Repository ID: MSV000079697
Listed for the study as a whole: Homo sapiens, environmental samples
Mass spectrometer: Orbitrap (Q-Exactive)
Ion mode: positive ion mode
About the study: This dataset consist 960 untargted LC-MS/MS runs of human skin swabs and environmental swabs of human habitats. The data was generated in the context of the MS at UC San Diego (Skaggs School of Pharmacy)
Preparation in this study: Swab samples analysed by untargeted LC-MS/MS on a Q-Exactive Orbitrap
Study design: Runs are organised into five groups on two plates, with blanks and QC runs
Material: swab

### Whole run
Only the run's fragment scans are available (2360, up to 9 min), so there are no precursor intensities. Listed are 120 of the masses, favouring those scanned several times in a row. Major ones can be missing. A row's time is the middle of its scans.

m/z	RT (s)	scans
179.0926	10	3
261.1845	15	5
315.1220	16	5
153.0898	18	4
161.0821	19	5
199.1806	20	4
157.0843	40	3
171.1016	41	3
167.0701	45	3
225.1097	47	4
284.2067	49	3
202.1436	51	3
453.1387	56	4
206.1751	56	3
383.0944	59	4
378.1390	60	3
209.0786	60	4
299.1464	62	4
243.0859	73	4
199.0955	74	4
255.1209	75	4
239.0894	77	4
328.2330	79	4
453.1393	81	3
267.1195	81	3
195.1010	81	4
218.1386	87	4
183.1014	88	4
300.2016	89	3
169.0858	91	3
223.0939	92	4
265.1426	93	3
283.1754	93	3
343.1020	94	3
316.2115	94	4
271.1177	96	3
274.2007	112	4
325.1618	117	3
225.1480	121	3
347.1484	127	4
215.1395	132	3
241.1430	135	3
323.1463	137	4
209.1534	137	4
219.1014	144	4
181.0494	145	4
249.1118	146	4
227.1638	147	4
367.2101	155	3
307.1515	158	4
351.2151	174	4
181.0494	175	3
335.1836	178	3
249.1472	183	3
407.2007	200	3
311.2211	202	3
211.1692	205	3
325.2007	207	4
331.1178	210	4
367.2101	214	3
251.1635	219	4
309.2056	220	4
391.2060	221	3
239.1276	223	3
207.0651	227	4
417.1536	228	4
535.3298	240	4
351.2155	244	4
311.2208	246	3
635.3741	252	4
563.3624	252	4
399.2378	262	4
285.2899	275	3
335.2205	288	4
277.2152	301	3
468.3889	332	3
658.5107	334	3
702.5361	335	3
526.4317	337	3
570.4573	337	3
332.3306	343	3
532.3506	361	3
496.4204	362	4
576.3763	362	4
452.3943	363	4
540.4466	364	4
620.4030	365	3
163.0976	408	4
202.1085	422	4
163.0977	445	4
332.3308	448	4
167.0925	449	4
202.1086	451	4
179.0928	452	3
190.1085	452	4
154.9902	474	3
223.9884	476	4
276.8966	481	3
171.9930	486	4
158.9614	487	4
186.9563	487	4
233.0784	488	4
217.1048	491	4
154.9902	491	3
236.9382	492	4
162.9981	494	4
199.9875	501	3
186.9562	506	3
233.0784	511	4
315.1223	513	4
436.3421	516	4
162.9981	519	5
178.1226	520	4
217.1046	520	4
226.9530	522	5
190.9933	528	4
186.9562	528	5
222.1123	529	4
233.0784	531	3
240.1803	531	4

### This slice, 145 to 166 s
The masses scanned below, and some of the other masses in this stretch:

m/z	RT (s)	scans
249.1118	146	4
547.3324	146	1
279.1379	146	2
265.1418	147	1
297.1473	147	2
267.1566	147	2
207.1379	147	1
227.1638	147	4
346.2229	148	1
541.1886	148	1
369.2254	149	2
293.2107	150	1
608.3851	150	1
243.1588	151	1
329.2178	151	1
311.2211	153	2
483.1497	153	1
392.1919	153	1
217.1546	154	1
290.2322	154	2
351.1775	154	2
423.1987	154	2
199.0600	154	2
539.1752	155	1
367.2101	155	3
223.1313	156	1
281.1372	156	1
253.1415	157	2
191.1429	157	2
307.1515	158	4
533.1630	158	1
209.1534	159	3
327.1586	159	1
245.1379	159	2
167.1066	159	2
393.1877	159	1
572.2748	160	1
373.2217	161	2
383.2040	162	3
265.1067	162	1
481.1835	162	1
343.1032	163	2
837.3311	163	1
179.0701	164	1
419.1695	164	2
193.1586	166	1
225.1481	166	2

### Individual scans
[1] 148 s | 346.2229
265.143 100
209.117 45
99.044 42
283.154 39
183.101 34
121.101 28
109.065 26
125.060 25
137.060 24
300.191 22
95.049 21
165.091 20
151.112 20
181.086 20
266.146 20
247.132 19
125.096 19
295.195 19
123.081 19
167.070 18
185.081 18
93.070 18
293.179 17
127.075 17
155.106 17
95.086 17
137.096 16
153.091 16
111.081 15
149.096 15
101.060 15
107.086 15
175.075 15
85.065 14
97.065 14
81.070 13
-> Tentative composition C17H32NO6+. This scan alone may not settle the call. Estimated probability 0.53.
Peaks: m/z 81.070 C6H9+; m/z 85.065 C5H9O+; m/z 93.070 C7H9+; m/z 95.049 C6H7O+; m/z 95.086 C7H11+; m/z 97.065 C6H9O+; m/z 99.044 C5H7O2+; m/z 101.060 C5H9O2+; m/z 107.086 C8H11+; m/z 109.065 C7H9O+; m/z 111.081 C7H11O+; m/z 121.101 C9H13+; m/z 125.060 C7H9O2+; m/z 127.075 C7H11O2+; m/z 137.060 C8H9O2+; m/z 137.096 C9H13O+; m/z 149.096 C10H13O+; m/z 151.112 C10H15O+; m/z 153.091 C9H13O2+; m/z 155.106 C9H15O2+; m/z 165.091 C10H13O2+; m/z 167.070 C9H11O3+; m/z 175.075 C11H11O2+; m/z 181.086 C10H13O3+; m/z 183.101 C10H15O3+; m/z 185.081 C9H13O4+; m/z 247.132 C15H19O3+; m/z 265.143 C15H21O4+; m/z 283.154 C15H23O5+

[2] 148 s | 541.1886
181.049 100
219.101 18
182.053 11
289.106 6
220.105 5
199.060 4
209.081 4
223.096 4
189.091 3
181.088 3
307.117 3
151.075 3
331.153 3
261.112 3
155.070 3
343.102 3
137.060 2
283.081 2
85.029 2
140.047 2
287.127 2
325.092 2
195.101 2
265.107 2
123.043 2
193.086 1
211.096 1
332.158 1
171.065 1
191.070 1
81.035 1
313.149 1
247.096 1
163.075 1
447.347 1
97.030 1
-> Likely formula C23H34O13 ([M+Na]+, ion C23H34NaO13+). This scan alone may not settle the call. Estimated probability 0.87.
Peaks: m/z 181.049 C9H9O4+; m/z 219.101 C13H15O3+; m/z 289.106 C16H17O5+

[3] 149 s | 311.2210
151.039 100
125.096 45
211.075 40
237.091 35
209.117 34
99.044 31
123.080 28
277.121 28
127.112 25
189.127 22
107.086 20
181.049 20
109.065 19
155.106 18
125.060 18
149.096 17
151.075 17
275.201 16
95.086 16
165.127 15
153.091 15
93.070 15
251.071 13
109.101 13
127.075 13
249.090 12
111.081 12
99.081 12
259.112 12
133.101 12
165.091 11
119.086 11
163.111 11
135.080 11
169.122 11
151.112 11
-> Likely formula C18H30O4 ([M+H]+, ion C18H31O4+). Estimated probability 0.71.
Peaks: m/z 93.070 C7H9+; m/z 95.086 C7H11+; m/z 99.044 C5H7O2+; m/z 99.081 C6H11O+; m/z 107.086 C8H11+; m/z 109.065 C7H9O+; m/z 109.101 C8H13+; m/z 111.081 C7H11O+; m/z 119.086 C9H11+; m/z 125.060 C7H9O2+; m/z 127.075 C7H11O2+; m/z 127.112 C8H15O+; m/z 133.101 C10H13+; m/z 149.096 C10H13O+; m/z 151.039 C8H7O3+; m/z 151.075 C9H11O2+; m/z 151.112 C10H15O+; m/z 153.091 C9H13O2+; m/z 155.106 C9H15O2+; m/z 163.111 C11H15O+; m/z 165.091 C10H13O2+; m/z 165.127 C11H17O+; m/z 169.122 C10H17O2+; m/z 209.117 C12H17O3+; m/z 275.201 C18H27O2+ (loss of 2 H2O)

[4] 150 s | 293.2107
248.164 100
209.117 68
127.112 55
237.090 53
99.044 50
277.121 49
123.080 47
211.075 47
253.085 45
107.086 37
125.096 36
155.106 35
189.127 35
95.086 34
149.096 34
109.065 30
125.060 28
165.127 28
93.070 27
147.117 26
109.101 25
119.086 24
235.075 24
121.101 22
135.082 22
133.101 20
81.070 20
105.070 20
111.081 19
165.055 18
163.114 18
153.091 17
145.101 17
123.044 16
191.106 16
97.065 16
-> Ion formula C18H29O3+; adduct and structure open. Estimated probability 0.98.
Peaks: m/z 81.070 C6H9+; m/z 93.070 C7H9+; m/z 95.086 C7H11+; m/z 97.065 C6H9O+; m/z 99.044 C5H7O2+; m/z 105.070 C8H9+; m/z 107.086 C8H11+; m/z 109.065 C7H9O+; m/z 109.101 C8H13+; m/z 111.081 C7H11O+; m/z 119.086 C9H11+; m/z 121.101 C9H13+; m/z 123.044 C7H7O2+; m/z 125.060 C7H9O2+; m/z 127.112 C8H15O+; m/z 133.101 C10H13+; m/z 145.101 C11H13+; m/z 147.117 C11H15+; m/z 149.096 C10H13O+; m/z 153.091 C9H13O2+; m/z 155.106 C9H15O2+; m/z 165.055 C9H9O3+; m/z 165.127 C11H17O+; m/z 189.127 C13H17O+; m/z 191.106 C12H15O2+; m/z 209.117 C12H17O3+ (loss of C6H12)

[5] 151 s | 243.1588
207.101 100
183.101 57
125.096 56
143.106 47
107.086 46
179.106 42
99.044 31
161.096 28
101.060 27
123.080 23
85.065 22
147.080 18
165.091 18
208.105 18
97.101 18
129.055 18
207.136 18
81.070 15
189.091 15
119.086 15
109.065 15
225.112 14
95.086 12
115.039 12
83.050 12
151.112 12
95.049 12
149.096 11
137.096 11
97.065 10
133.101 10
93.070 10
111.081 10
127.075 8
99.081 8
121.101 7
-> Likely formula C13H22O4 ([M+H]+, ion C13H23O4+). Estimated probability 0.90.
Peaks: m/z 81.070 C6H9+; m/z 83.050 C5H7O+; m/z 85.065 C5H9O+; m/z 93.070 C7H9+; m/z 95.049 C6H7O+; m/z 95.086 C7H11+; m/z 97.065 C6H9O+; m/z 97.101 C7H13+; m/z 99.044 C5H7O2+; m/z 99.081 C6H11O+; m/z 101.060 C5H9O2+; m/z 107.086 C8H11+; m/z 109.065 C7H9O+; m/z 111.081 C7H11O+; m/z 115.039 C5H7O3+; m/z 119.086 C9H11+; m/z 121.101 C9H13+; m/z 127.075 C7H11O2+; m/z 129.055 C6H9O3+; m/z 133.101 C10H13+; m/z 137.096 C9H13O+; m/z 143.106 C8H15O2+; m/z 147.080 C10H11O+; m/z 149.096 C10H13O+; m/z 151.112 C10H15O+ (loss of C3H8O3); m/z 161.096 C11H13O+; m/z 165.091 C10H13O2+; m/z 179.106 C11H15O2+; m/z 183.101 C10H15O3+ (loss of C3H8O)

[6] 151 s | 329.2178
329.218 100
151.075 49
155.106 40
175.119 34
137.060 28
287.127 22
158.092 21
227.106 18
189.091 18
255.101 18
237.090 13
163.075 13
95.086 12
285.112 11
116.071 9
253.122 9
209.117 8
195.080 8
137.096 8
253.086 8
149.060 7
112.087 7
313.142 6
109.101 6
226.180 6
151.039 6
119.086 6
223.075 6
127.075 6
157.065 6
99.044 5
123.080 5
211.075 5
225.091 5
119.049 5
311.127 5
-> Likely formula C15H28N4O4 ([M+H]+, ion C15H29N4O4+). Estimated probability 0.91. Class: Carboxylic acids and derivatives. This scan alone may not settle the call.
Peaks: m/z 95.086 C7H11+; m/z 99.044 C5H7O2+; m/z 109.101 C8H13+; m/z 112.087 C5H10N3+; m/z 116.071 C5H10NO2+; m/z 119.049 C8H7O+; m/z 119.086 C9H11+; m/z 127.075 C7H11O2+; m/z 137.060 C8H9O2+; m/z 137.096 C9H13O+; m/z 149.060 C9H9O2+; m/z 151.039 C8H7O3+; m/z 151.075 C9H11O2+; m/z 155.106 C9H15O2+; m/z 157.065 C11H9O+; m/z 158.092 C6H12N3O2+; m/z 163.075 C10H11O2+; m/z 175.119 C6H15N4O2+; m/z 189.091 C12H13O2+; m/z 209.117 C12H17O3+; m/z 226.180 C13H24NO2+; m/z 329.218 C15H29N4O4+ precursor

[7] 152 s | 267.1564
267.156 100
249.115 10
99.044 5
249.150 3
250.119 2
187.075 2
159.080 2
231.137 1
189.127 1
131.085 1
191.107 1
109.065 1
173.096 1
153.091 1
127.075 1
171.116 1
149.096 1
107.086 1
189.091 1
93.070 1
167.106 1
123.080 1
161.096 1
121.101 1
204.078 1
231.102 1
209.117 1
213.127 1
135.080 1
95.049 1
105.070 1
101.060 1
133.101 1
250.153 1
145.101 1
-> Ion formula C13H24NaO4+; adduct and structure open. Another ion of the same compound would help confirm this.

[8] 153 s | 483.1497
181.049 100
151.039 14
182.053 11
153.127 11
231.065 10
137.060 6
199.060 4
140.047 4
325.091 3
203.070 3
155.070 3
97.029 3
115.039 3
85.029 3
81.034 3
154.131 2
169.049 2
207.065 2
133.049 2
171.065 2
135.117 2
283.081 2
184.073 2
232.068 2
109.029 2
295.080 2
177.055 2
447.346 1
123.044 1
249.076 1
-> Likely formula C22H26O12 ([M+H]+, ion C22H27O12+). Estimated probability 1.00. Class: Tannins.
Structure candidates for C22H26O12 [M+H]+, most likely first: COc1cc(OC2OC(COC(=O)c3cc(OC)c(O)c(OC)c3)C(O)C(O)C2O)ccc1O: 0.13; 4-Hydroxy-2-methoxyphenol 1-O-(6-O-syringoyl)glucoside, COc1cc(O)ccc1OC1OC(COC(=O)c2cc(OC)c(O)c(OC)c2)C(O)C(O)C1O: 0.07; something else: 0.80
Peaks: m/z 137.060 C8H9O2+; m/z 151.039 C8H7O3+; m/z 153.127 C10H17O+; m/z 181.049 C9H9O4+; m/z 199.060 C9H11O5+; m/z 231.065 C13H11O4+

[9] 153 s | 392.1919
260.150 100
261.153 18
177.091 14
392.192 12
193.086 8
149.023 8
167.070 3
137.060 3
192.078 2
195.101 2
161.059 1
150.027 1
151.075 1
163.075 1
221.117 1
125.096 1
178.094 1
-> Reads as magnesium adduct ion (MgC16H33N2O5Cl+). Estimated probability 0.54.

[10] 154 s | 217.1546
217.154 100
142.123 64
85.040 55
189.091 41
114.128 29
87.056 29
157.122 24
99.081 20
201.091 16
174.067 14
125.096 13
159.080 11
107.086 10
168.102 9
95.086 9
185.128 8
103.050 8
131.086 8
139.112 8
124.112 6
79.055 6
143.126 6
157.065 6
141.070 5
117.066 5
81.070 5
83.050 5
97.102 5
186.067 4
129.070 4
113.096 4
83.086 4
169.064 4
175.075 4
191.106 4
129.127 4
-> Tentative composition C10H21N2O3+. Estimated probability 0.81.
Peaks: m/z 79.055 C6H7+; m/z 81.070 C6H9+; m/z 83.050 C5H7O+; m/z 83.086 C6H11+; m/z 85.040 C3H5N2O+; m/z 87.056 C3H7N2O+; m/z 95.086 C7H11+; m/z 97.102 C7H13+; m/z 99.081 C6H11O+; m/z 103.050 C3H7N2O2+; m/z 107.086 C8H11+; m/z 113.096 C7H13O+; m/z 114.128 C7H16N+; m/z 117.066 C4H9N2O2+; m/z 124.112 C8H14N+ (loss of C2H7NO3); m/z 129.127 C8H17O+ (loss of C2H4N2O2); m/z 139.112 C9H15O+ (loss of CH6N2O2); m/z 142.123 C8H16NO+ (loss of C2H5NO2); m/z 157.122 C9H17O2+ (loss of CH4N2O); m/z 168.102 C9H14NO2+; m/z 185.128 C9H17N2O2+ (loss of CH4O); m/z 217.154 C10H21N2O3+ precursor

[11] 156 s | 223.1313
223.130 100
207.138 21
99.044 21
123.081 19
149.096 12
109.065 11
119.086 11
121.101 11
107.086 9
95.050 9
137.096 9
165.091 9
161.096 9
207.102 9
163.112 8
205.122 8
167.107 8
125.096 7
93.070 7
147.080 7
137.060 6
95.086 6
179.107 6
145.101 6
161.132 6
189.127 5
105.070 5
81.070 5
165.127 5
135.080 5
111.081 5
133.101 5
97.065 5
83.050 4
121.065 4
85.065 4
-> Low-mass fragments fit 165.127 C11H17O+, 163.112 C11H15O+, 161.132 C12H17+, 149.096 C10H13O+, 145.101 C11H13+, 137.096 C9H13O+, 133.101 C10H13+, 121.101 C9H13+, 121.065 C8H9O+, 119.086 C9H11+, 111.081 C7H11O+, 109.065 C7H9O+, 107.086 C8H11+, 105.070 C8H9+, 99.044 C5H7O2+, 97.065 C6H9O+, 95.086 C7H11+, 85.065 C5H9O+, 83.050 C5H7O+, 81.070 C6H9+. Formula: undetermined. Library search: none.

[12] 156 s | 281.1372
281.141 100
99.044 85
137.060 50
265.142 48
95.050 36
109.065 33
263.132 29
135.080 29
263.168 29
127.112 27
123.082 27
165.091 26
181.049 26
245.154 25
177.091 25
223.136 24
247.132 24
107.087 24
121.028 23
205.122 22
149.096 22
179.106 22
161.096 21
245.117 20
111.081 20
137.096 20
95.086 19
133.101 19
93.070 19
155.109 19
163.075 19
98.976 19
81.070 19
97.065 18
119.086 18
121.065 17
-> Losses from the precursor: 2 H2O to 245.117, C5H8O4 to 149.096, C6H10O5 to 119.086. Low-mass fragments fit 149.096 C10H13O+, 137.096 C9H13O+, 133.101 C10H13+, 127.112 C8H15O+, 121.065 C8H9O+, 119.086 C9H11+, 111.081 C7H11O+, 109.065 C7H9O+, 99.044 C5H7O2+, 97.065 C6H9O+, 95.086 C7H11+, 95.050 C6H7O+, 93.070 C7H9+, 81.070 C6H9+. Formula: undetermined. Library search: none.

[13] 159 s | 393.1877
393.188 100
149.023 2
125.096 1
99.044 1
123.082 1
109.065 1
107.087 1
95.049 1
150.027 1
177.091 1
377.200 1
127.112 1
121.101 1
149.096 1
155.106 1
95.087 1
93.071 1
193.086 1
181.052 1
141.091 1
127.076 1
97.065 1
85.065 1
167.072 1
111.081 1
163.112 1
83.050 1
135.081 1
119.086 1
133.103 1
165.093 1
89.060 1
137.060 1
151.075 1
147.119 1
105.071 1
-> Tentative composition C19H30NaO7+. This scan alone may not settle the call. Estimated probability 0.79.
Peaks: m/z 83.050 C5H7O+; m/z 85.065 C5H9O+; m/z 89.060 C4H9O2+; m/z 95.049 C6H7O+; m/z 97.065 C6H9O+; m/z 99.044 C5H7O2+; m/z 109.065 C7H9O+; m/z 111.081 C7H11O+; m/z 119.086 C9H11+; m/z 121.101 C9H13+; m/z 127.076 C7H11O2+; m/z 127.112 C8H15O+; m/z 137.060 C8H9O2+; m/z 141.091 C8H13O2+; m/z 149.023 C8H5O3+; m/z 149.096 C10H13O+; m/z 151.075 C9H11O2+; m/z 155.106 C9H15O2+; m/z 163.112 C11H15O+; m/z 177.091 C11H13O2+; m/z 193.086 C11H13O3+; m/z 393.188 C19H30NaO7+ precursor

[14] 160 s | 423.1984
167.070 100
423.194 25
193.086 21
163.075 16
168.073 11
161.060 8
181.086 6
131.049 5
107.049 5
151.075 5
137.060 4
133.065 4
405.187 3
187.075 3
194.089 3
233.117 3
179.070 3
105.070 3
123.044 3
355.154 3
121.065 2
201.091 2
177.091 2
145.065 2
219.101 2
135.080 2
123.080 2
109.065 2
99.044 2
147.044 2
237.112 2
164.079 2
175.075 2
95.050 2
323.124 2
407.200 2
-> [M+H]+ of C22H30O8; best candidate, uncertain: 5,5'-Dimethoxysecoisolariciresinol, COc1cc(CC(CO)C(CO)Cc2cc(OC)c(O)c(OC)c2)cc(OC)c1O. Estimated probability 0.55. Class: Dibenzylbutane lignans.
Structure candidates for C22H30O8 [M+H]+, most likely first: 5,5'-Dimethoxysecoisolariciresinol, COc1cc(CC(CO)C(CO)Cc2cc(OC)c(O)c(OC)c2)cc(OC)c1O: 0.55; COc1cc(CC(O)C(O)CC(O)CCc2cc(OC)c(O)c(OC)c2)ccc1O: 0.04; something else: 0.41
Peaks: m/z 107.049 C7H7O+; m/z 131.049 C9H7O+; m/z 137.060 C8H9O2+; m/z 151.075 C9H11O2+; m/z 161.060 C10H9O2+; m/z 163.075 C10H11O2+; m/z 167.070 C9H11O3+; m/z 181.086 C10H13O3+; m/z 193.086 C11H13O3+

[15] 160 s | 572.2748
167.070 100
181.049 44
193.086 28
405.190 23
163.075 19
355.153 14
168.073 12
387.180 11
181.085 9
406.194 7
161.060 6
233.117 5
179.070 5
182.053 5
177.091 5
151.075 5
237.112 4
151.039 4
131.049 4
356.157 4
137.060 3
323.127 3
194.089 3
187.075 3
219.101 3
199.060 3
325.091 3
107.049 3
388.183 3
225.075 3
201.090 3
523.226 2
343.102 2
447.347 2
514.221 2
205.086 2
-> Ranked ion formulas (unconfirmed): C33H38N3O6+, score 0.13. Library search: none.

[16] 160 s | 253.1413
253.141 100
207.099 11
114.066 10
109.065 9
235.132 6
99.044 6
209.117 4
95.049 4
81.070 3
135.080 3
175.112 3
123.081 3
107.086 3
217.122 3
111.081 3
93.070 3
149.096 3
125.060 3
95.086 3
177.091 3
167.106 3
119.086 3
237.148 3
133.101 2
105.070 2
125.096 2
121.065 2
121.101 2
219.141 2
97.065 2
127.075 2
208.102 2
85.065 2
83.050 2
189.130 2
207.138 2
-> Tentative composition C12H22NaO4+. The call may need more than this one scan. Estimated probability 0.64.
Peaks: m/z 81.070 C6H9+; m/z 83.050 C5H7O+; m/z 85.065 C5H9O+; m/z 93.070 C7H9+; m/z 95.049 C6H7O+; m/z 95.086 C7H11+; m/z 97.065 C6H9O+; m/z 99.044 C5H7O2+; m/z 105.070 C8H9+; m/z 107.086 C8H11+; m/z 109.065 C7H9O+; m/z 111.081 C7H11O+; m/z 119.086 C9H11+; m/z 121.065 C8H9O+; m/z 121.101 C9H13+; m/z 125.060 C7H9O2+; m/z 127.075 C7H11O2+; m/z 133.101 C10H13+; m/z 149.096 C10H13O+; m/z 167.106 C10H15O2+; m/z 175.112 C12H15O+; m/z 207.099 C10H16NaO3+ (loss of C2H6O); m/z 253.141 C12H22NaO4+ precursor

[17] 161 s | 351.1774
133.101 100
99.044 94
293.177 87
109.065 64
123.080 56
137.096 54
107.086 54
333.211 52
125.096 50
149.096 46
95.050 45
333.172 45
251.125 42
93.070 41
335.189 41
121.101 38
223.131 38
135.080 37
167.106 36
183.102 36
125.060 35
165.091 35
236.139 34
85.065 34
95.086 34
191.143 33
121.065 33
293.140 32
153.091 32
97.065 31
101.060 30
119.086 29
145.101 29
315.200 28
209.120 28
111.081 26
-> Losses from the precursor: HCl to 315.200. Low-mass fragments fit 149.096 C10H13O+, 145.101 C11H13+, 137.096 C9H13O+, 133.101 C10H13+, 125.060 C7H9O2+, 121.101 C9H13+, 121.065 C8H9O+, 119.086 C9H11+, 111.081 C7H11O+, 109.065 C7H9O+, 107.086 C8H11+, 101.060 C5H9O2+, 99.044 C5H7O2+, 97.065 C6H9O+, 95.086 C7H11+, 95.050 C6H7O+, 93.070 C7H9+, 85.065 C5H9O+. Formula: undetermined. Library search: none.

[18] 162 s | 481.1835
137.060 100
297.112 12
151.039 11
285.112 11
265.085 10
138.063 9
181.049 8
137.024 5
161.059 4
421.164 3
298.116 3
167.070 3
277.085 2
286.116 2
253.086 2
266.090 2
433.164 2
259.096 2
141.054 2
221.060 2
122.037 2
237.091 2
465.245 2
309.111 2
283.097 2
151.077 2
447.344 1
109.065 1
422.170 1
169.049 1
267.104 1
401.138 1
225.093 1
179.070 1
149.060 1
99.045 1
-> Likely formula C27H28O8 ([M+H]+, ion C27H29O8+). Estimated probability 0.77.
Peaks: m/z 137.024 C7H5O3+; m/z 137.060 C8H9O2+; m/z 151.039 C8H7O3+; m/z 181.049 C9H9O4+; m/z 265.085 C17H13O3+; m/z 285.112 C17H17O4+; m/z 297.112 C18H17O4+

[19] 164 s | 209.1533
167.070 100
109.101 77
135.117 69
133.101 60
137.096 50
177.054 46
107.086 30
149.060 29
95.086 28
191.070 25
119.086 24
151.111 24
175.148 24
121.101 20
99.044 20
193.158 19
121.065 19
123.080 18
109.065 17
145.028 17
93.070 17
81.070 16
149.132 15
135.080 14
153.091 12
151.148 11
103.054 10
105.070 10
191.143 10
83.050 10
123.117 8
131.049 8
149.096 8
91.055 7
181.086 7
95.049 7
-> Ion formula C13H21O2+; adduct and structure open. Estimated probability 1.00.
Peaks: m/z 81.070 C6H9+; m/z 83.050 C5H7O+; m/z 91.055 C7H7+; m/z 93.070 C7H9+; m/z 95.049 C6H7O+; m/z 95.086 C7H11+; m/z 99.044 C5H7O2+; m/z 103.054 C8H7+; m/z 105.070 C8H9+; m/z 107.086 C8H11+; m/z 109.065 C7H9O+; m/z 109.101 C8H13+; m/z 119.086 C9H11+ (loss of C4H10O2); m/z 121.065 C8H9O+ (loss of C5H12O); m/z 121.101 C9H13+ (loss of C4H8O2); m/z 123.117 C9H15+ (loss of C4H6O2); m/z 133.101 C10H13+ (loss of C3H8O2); m/z 135.117 C10H15+ (loss of C3H6O2); m/z 137.096 C9H13O+ (loss of C4H8O); m/z 149.096 C10H13O+ (loss of C3H8O); m/z 149.132 C11H17+ (loss of C2H4O2); m/z 151.111 C10H15O+ (loss of C3H6O); m/z 151.148 C11H19+ (loss of C2H2O2); m/z 153.091 C9H13O2+ (loss of C4H8); m/z 191.143 C13H19O+ (loss of H2O)

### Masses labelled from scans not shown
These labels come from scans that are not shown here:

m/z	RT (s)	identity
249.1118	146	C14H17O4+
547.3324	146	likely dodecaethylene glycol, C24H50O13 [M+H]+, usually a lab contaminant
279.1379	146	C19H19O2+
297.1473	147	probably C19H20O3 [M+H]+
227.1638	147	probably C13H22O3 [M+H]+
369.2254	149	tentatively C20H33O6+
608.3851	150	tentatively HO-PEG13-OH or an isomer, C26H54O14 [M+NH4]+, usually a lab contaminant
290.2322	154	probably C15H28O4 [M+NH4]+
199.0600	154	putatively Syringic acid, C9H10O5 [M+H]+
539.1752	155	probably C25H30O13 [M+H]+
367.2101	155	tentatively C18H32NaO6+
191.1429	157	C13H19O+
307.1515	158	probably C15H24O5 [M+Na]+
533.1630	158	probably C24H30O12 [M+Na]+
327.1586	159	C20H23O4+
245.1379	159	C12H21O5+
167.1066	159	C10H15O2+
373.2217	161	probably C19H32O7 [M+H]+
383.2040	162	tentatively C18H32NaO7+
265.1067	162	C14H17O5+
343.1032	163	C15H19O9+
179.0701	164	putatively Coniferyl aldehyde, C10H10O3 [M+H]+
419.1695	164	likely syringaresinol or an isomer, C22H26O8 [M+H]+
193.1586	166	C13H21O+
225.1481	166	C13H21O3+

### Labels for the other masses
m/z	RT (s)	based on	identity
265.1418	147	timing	probably [M+Na]+ of the molecule that gives 243.1588 (C13H22O4)
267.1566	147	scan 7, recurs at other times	probably C13H24NaO4+ (perhaps background, or a peak's tail)
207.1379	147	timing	probably [M+H-2H2O]+ of the molecule that gives 243.1588 (C13H22O4)
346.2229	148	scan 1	tentatively C17H32NO6+
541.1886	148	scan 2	probably C23H34O13 [M+Na]+
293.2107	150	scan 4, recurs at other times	C18H29O3+ (perhaps background, or a peak's tail)
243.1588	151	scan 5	probably C13H22O4 [M+H]+
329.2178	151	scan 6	probably C15H28N4O4 [M+H]+
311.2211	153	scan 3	probably C18H30O4 [M+H]+
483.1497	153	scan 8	probably C22H26O12 [M+H]+
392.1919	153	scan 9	probably a magnesium adduct ion
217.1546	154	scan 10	tentatively C10H21N2O3+
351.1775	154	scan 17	unknown
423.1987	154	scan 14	tentatively 5,5'-Dimethoxysecoisolariciresinol, C22H30O8 [M+H]+
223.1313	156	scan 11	unknown
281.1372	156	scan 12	unknown
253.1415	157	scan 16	tentatively C12H22NaO4+
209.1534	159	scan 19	C13H21O2+
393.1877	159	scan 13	tentatively C19H30NaO7+
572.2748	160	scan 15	unknown
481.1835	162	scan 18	probably C27H28O8 [M+H]+
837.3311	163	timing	probably [2M+H]+ of the molecule that gives 419.1695 (likely syringaresinol or an isomer)

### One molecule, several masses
- At 151 s, 3 masses probably come from one molecule, C13H22O4: 243.1588 [M+H]+, 265.1418 [M+Na]+ and 207.1379 [M+H-2H2O]+.
- At 164 s, 2 masses probably come from one molecule, likely syringaresinol or an isomer (C22H26O8): 419.1695 [M+H]+ and 837.3311 [2M+H]+.